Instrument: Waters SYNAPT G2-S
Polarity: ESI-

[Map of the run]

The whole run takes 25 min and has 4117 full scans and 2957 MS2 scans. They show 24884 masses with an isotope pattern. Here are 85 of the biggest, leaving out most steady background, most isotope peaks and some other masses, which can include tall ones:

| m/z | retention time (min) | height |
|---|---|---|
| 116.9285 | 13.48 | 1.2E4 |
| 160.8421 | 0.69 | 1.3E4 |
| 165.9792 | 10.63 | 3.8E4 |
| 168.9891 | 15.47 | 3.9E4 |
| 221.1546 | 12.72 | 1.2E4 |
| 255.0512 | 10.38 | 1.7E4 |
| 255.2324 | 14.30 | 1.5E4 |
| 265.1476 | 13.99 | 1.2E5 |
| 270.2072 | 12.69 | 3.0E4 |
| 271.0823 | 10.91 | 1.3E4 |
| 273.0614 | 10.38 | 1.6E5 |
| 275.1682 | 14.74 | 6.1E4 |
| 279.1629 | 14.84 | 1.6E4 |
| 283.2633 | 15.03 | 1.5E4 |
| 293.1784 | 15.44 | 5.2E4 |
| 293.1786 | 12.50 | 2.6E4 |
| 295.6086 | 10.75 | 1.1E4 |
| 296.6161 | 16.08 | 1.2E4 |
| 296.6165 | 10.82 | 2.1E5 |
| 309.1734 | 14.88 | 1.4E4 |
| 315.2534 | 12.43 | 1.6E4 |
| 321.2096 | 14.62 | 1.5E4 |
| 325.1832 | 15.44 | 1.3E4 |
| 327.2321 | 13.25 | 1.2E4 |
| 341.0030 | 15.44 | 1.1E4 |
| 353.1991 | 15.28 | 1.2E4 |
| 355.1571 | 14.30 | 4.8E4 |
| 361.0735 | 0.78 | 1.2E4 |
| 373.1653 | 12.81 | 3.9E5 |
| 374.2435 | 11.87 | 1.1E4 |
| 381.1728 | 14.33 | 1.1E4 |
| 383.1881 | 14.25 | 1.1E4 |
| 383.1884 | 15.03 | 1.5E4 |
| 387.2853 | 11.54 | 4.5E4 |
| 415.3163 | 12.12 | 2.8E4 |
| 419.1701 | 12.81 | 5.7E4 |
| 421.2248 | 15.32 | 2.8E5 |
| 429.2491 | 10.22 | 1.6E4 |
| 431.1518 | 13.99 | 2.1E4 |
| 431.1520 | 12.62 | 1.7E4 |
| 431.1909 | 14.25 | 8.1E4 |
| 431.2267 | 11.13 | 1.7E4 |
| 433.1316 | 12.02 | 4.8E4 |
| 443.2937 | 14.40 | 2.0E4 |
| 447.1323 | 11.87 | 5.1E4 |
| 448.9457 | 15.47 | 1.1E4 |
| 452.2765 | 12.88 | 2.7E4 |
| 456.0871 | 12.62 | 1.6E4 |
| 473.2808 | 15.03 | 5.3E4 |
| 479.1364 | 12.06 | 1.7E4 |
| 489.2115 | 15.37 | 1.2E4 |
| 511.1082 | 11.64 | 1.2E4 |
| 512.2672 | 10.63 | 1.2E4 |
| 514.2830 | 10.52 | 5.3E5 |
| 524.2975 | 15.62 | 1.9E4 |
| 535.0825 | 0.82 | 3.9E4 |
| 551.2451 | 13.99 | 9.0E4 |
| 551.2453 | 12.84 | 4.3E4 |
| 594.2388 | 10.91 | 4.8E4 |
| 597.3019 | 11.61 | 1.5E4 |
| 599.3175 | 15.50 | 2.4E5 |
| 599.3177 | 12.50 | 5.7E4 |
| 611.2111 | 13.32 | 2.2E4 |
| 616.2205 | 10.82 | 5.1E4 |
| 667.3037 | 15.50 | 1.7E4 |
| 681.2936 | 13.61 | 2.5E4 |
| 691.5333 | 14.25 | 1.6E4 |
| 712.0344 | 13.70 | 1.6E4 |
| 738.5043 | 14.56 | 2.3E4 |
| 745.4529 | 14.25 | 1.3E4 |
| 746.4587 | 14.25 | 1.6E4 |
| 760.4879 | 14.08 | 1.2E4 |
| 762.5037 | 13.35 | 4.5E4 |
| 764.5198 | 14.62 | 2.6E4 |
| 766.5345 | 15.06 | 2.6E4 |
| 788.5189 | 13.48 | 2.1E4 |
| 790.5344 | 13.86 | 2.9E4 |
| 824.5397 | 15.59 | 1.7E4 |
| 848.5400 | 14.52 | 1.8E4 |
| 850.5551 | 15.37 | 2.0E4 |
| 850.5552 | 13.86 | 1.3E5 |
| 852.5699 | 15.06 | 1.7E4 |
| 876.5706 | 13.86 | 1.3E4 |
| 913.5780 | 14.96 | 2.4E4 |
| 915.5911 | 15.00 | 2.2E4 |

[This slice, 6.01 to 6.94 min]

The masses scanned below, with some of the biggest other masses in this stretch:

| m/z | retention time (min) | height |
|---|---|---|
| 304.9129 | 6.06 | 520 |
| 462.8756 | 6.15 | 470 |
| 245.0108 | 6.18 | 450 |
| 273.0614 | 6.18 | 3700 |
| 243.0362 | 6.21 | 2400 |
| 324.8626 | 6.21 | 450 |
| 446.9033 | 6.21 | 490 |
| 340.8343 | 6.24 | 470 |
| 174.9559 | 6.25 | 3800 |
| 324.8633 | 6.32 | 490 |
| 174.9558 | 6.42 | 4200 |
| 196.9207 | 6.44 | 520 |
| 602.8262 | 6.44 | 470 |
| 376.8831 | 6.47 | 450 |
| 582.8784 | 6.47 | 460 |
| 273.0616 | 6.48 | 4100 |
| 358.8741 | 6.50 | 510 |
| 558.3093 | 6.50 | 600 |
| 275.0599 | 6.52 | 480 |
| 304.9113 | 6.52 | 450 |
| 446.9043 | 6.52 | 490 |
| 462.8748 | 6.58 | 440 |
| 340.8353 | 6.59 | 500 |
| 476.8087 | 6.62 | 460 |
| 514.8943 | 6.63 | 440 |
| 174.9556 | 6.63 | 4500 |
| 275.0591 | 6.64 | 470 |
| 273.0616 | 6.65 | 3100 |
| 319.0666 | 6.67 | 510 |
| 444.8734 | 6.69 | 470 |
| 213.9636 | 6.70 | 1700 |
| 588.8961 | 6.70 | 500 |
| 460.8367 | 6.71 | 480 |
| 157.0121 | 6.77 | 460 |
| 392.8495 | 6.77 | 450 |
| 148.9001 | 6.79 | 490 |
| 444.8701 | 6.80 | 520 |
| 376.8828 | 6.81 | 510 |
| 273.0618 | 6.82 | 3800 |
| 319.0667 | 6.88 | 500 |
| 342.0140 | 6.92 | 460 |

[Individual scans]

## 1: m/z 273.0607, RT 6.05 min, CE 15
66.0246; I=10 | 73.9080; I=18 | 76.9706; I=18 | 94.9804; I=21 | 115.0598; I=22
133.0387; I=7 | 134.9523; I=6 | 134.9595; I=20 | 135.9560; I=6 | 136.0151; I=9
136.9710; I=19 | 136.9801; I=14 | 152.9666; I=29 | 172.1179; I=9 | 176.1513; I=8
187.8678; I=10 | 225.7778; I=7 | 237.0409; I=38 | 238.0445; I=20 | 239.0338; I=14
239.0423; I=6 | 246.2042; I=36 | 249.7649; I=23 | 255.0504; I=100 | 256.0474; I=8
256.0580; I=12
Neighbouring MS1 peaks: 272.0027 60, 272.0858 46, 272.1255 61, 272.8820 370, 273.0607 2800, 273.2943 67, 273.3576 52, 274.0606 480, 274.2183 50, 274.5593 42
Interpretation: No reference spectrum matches. No formula scored well. Mass differences fit H2O to 255.0504, 2 H2O to 237.0409.

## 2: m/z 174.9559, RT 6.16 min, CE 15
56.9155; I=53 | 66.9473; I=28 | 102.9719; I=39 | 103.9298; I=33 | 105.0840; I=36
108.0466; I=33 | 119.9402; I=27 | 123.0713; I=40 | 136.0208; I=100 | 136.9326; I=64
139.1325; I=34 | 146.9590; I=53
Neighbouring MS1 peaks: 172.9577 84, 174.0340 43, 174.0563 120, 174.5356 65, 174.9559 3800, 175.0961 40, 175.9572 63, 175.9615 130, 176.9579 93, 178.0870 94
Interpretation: Tentative composition CH5O6P2-. Much of the strong signal is not assigned to this ion.

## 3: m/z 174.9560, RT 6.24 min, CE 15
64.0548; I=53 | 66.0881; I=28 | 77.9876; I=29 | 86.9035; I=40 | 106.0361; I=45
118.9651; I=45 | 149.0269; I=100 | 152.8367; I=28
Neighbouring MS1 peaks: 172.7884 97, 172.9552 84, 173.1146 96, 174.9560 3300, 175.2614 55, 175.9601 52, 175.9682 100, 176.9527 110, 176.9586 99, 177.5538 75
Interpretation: Tentative composition CH5O6P2-. Much of the strong signal is not assigned to this ion.

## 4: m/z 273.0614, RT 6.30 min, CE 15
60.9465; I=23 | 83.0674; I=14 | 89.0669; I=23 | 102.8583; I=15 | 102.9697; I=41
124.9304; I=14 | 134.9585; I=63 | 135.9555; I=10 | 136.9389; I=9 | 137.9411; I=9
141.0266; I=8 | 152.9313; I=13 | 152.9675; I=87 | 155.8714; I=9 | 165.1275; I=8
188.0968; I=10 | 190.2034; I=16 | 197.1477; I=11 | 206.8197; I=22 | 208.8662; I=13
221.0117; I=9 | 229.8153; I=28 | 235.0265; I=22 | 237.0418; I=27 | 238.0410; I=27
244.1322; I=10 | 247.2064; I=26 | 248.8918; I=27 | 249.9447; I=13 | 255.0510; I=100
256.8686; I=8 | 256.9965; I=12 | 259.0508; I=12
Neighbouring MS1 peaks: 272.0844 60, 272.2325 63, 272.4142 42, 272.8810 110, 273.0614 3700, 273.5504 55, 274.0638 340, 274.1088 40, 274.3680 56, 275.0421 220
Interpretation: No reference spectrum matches. No formula scored well. Mass differences fit H2O to 255.0510, 2 H2O to 237.0418.

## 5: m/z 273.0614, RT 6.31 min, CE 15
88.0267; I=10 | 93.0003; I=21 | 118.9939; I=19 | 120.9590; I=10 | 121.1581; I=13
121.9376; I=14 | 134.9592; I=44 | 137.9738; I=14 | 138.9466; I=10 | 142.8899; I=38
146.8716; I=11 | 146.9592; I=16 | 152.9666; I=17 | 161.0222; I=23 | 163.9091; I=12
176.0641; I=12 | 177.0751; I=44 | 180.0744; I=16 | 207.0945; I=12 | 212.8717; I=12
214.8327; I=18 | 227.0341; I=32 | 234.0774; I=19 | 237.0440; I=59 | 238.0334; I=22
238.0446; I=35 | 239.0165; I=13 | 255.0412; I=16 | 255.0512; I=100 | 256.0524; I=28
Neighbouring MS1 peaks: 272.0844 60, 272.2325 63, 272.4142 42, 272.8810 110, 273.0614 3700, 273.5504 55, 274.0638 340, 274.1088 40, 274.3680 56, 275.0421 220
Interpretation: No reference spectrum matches. No formula scored well. Mass differences fit H2O to 255.0512, C6H12O6 to 93.0003.

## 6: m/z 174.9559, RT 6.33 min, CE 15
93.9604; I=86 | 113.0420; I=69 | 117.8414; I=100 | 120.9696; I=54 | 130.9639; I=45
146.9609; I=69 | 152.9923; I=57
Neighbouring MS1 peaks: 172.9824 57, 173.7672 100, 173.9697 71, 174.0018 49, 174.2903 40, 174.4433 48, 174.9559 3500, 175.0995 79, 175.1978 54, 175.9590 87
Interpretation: Tentative composition CH5O6P2-. Much of the strong signal is not assigned to this ion.

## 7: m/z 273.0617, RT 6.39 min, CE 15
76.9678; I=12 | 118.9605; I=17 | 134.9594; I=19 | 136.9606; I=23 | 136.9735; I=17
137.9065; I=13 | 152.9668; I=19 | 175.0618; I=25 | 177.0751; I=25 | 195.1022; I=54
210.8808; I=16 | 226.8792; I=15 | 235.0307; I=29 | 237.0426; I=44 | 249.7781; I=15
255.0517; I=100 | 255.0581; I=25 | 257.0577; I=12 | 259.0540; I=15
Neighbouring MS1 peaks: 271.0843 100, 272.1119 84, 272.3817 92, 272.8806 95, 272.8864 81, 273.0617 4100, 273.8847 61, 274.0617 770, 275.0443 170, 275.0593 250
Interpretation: Tentatively Disperse Yellow 9, Nc1ccc(Nc2ccc([N+](=O)[O-])cc2[N+](=O)[O-])cc1 or a related isomer (C12H10N4O4, [M-H]-). Much of the strong signal is not assigned to this ion.

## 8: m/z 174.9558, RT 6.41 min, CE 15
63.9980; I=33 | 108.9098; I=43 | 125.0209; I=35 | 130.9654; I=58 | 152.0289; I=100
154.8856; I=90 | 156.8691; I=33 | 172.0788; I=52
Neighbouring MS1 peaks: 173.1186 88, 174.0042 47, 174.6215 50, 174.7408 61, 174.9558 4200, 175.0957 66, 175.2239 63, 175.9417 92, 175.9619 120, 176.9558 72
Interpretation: Tentative composition CH5O6P2-. Much of the strong signal is not assigned to this ion.

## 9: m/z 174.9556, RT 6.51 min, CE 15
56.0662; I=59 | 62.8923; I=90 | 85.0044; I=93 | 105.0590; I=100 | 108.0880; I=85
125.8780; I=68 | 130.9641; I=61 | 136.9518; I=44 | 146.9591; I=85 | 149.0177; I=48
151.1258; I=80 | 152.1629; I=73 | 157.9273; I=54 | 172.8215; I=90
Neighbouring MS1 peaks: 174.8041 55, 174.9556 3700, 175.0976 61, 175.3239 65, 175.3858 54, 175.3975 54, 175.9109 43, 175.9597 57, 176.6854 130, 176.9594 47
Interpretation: Tentative composition CH5O6P2-. Much of the strong signal is not assigned to this ion.

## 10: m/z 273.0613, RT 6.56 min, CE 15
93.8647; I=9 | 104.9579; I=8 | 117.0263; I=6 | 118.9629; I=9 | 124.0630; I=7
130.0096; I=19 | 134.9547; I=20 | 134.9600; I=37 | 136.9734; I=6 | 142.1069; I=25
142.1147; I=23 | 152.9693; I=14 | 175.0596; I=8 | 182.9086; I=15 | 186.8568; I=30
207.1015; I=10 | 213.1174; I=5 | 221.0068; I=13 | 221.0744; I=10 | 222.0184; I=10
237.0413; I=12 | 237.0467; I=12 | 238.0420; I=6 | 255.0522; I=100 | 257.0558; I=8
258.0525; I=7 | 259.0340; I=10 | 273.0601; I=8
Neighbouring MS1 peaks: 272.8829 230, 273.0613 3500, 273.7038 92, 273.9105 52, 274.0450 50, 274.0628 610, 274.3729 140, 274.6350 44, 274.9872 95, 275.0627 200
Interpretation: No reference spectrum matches. No formula scored well. Mass differences fit H2O to 255.0522, 2 H2O to 237.0413.

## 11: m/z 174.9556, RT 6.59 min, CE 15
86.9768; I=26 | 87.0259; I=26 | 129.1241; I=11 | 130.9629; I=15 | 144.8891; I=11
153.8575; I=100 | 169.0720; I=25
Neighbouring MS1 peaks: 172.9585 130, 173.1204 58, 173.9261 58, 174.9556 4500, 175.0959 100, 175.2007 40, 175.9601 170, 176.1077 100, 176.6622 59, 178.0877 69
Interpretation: Tentative composition CH5O6P2-. Much of the strong signal is not assigned to this ion.

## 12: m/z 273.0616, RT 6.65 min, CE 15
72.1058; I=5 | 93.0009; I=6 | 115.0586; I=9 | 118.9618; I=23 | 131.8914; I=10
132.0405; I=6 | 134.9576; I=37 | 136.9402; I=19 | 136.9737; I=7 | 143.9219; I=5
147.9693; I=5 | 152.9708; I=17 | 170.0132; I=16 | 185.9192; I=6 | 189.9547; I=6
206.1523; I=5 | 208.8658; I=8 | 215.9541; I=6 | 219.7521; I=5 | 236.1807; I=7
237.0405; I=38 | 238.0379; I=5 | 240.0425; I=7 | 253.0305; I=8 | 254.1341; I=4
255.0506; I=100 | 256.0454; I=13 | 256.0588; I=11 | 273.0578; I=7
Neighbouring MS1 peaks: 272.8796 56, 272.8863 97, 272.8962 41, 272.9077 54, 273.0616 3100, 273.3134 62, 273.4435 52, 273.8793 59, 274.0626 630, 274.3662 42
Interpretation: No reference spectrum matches. Candidate ion formulas, none certain: C12H17O3S2- 0.31. Mass differences fit 2 H2O to 237.0405.

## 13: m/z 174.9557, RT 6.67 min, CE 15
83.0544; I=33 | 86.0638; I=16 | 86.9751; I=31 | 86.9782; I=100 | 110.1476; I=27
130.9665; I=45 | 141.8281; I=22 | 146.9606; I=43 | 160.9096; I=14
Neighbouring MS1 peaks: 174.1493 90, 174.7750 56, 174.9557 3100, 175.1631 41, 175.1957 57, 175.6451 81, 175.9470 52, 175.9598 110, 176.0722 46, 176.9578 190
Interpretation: Tentative composition CH5O6P2-. Much of the strong signal is not assigned to this ion.

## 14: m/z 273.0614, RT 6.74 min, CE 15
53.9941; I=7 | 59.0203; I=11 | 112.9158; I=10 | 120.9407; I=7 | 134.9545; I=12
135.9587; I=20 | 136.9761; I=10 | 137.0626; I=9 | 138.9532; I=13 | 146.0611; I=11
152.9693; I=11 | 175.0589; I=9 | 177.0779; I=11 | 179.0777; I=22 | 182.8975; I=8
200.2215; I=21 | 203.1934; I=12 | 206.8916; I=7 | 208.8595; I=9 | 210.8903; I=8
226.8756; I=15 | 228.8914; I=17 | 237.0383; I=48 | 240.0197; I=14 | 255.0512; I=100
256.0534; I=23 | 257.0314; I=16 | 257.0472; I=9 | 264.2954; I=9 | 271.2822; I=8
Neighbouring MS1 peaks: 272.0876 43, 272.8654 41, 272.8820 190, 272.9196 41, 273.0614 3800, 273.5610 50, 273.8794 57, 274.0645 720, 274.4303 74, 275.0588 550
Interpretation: Tentative composition C12H9N4O4-.

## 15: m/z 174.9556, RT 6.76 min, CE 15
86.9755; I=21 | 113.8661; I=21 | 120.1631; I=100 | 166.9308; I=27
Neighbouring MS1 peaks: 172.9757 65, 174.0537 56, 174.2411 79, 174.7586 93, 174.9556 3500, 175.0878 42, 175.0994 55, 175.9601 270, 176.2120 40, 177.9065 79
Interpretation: Tentative composition CH5O6P2-. Much of the strong signal is not assigned to this ion.

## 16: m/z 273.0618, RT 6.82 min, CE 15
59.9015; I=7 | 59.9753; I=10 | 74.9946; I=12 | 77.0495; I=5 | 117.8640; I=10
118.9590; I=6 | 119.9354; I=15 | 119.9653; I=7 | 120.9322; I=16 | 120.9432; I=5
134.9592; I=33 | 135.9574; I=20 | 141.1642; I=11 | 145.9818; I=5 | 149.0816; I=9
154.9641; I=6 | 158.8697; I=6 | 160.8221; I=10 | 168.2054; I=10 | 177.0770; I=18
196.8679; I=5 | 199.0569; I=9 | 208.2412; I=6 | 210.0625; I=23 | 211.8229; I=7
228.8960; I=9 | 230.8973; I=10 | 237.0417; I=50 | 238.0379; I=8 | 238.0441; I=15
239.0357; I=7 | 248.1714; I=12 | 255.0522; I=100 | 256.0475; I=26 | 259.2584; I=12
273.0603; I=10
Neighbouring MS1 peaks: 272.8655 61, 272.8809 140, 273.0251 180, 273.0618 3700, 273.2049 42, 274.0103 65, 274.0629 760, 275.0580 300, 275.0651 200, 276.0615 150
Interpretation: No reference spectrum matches. No formula scored well. Mass differences fit H2O to 255.0522, 2 H2O to 237.0417.

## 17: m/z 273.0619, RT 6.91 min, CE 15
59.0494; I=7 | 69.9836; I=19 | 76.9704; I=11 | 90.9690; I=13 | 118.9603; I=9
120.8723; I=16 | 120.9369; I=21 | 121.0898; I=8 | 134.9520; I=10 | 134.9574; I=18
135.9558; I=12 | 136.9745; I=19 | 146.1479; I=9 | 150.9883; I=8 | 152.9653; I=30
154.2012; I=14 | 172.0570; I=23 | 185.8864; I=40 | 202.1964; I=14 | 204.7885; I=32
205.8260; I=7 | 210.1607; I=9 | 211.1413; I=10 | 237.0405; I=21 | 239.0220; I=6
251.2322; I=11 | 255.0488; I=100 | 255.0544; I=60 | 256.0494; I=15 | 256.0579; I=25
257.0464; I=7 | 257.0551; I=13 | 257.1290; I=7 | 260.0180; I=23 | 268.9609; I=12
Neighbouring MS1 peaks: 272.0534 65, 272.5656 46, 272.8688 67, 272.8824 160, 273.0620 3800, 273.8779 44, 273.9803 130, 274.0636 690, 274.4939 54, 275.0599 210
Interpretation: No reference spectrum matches. No formula scored well. Mass differences fit C8H13NO5 to 69.9836.

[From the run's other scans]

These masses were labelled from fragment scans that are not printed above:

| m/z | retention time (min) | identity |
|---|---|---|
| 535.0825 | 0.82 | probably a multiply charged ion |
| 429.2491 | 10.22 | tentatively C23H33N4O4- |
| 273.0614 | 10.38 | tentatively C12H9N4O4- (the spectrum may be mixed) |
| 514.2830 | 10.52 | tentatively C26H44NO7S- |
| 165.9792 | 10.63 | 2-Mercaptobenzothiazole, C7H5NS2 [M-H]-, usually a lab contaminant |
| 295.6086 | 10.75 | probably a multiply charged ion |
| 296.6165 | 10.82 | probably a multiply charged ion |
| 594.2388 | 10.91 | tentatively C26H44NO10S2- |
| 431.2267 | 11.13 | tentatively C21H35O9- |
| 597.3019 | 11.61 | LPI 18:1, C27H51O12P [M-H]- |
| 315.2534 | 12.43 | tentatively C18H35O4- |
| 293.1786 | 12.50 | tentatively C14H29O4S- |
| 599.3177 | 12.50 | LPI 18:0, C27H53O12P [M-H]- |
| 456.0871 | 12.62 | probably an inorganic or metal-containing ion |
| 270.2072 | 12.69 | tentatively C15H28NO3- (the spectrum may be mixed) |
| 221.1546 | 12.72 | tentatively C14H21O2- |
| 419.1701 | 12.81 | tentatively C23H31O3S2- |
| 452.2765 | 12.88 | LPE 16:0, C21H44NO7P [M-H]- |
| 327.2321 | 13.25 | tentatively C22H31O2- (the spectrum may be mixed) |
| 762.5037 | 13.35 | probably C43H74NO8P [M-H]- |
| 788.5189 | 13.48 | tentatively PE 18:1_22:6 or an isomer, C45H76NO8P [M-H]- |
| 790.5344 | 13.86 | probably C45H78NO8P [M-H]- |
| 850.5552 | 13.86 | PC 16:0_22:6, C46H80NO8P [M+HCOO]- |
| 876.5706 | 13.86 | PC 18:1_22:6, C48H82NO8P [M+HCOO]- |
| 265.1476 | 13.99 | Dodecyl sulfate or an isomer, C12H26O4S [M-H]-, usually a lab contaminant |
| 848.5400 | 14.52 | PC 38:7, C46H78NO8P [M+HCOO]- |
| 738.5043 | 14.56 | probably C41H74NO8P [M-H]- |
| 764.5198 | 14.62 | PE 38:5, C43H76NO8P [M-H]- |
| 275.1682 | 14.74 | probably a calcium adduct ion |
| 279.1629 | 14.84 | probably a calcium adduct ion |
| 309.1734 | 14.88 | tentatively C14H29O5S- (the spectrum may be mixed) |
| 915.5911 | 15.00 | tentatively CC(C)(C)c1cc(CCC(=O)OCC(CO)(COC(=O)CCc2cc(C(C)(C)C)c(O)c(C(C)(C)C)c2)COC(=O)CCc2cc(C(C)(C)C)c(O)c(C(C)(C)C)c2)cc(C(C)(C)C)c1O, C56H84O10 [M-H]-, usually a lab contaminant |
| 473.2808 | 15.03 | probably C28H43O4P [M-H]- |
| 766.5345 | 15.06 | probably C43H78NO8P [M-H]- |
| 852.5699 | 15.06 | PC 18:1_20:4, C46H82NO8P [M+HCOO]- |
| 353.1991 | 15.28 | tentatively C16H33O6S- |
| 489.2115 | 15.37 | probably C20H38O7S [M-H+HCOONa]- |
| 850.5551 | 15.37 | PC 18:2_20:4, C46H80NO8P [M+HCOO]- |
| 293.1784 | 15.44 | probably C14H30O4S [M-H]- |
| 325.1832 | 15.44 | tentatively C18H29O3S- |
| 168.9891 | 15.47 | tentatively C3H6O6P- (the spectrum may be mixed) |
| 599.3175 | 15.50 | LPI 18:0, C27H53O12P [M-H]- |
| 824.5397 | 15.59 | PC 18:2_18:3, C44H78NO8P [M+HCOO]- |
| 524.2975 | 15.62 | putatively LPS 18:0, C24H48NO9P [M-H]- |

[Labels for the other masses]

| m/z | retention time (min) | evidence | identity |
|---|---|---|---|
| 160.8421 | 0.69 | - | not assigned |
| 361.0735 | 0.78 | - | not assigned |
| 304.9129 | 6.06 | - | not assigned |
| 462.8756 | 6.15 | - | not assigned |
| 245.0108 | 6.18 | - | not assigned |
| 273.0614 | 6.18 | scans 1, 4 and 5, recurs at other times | not assigned (perhaps background, or a peak's tail) |
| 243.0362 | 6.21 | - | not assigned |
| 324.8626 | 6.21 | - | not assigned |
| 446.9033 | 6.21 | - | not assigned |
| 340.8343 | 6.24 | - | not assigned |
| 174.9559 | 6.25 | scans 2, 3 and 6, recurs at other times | tentatively CH5O6P2- (the spectrum may be mixed) (perhaps background, or a peak's tail) |
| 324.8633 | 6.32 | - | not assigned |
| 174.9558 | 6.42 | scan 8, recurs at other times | tentatively CH5O6P2- (the spectrum may be mixed) (perhaps background, or a peak's tail) |
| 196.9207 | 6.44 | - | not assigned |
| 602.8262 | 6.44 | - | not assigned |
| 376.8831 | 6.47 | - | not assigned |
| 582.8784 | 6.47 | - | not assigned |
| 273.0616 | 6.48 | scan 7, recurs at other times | tentatively Disperse Yellow 9 or an isomer, C12H10N4O4 [M-H]- (the spectrum may be mixed) (perhaps background, or a peak's tail) |
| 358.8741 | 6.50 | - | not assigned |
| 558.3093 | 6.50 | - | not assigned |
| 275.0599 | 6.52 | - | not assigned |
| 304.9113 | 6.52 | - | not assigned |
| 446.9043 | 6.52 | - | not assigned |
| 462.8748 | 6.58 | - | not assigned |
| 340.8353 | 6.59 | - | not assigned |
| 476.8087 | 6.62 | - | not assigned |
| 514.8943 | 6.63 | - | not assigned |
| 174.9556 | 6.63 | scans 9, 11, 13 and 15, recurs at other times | tentatively CH5O6P2- (the spectrum may be mixed) (perhaps background, or a peak's tail) |
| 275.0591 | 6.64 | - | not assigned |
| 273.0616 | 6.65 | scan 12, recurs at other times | not assigned (perhaps background, or a peak's tail) |
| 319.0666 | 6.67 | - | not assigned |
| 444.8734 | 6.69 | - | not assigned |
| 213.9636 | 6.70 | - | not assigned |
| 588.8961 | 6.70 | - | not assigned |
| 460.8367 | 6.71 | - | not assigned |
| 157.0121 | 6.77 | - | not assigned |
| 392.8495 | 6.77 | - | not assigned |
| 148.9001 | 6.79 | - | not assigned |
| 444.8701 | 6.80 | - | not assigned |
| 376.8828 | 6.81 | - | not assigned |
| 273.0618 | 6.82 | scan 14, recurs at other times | tentatively C12H9N4O4- (perhaps background, or a peak's tail) |
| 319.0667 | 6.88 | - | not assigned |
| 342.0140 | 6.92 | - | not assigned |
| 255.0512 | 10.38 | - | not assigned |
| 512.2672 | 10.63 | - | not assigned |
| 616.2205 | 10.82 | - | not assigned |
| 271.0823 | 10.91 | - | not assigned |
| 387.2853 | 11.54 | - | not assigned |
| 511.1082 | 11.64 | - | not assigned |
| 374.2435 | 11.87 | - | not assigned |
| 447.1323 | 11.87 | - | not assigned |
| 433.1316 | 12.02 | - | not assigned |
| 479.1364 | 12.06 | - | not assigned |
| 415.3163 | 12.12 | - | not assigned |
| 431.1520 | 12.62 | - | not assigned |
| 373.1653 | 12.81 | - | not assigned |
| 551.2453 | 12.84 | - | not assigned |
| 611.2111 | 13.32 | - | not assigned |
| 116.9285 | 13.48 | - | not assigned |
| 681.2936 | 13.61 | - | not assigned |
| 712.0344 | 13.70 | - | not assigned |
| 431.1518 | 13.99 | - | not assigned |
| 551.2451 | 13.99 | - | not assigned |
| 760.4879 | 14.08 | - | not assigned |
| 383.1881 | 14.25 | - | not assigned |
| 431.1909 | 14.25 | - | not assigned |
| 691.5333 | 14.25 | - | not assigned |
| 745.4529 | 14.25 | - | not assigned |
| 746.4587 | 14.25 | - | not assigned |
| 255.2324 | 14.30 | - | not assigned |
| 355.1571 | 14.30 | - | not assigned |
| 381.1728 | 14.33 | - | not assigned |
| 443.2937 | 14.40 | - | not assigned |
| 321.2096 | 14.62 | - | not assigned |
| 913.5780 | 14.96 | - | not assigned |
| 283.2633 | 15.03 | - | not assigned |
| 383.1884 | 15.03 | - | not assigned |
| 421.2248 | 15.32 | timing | probably [M-H]- of the molecule that gives 489.2115 (C20H38O7S) |
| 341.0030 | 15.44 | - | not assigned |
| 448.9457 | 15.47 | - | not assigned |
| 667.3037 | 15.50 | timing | probably [M-H+HCOONa]- of the molecule that gives 599.3175 (LPI 18:0) |
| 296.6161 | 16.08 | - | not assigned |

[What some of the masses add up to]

- At 15.37 min, 2 masses probably come from one molecule, C20H38O7S: 489.2115 [M-H+HCOONa]- and 421.2248 [M-H]-.
- At 15.50 min, 2 masses probably come from one molecule, LPI 18:0 (C27H53O12P): 599.3175 [M-H]- and 667.3037 [M-H+HCOONa]-.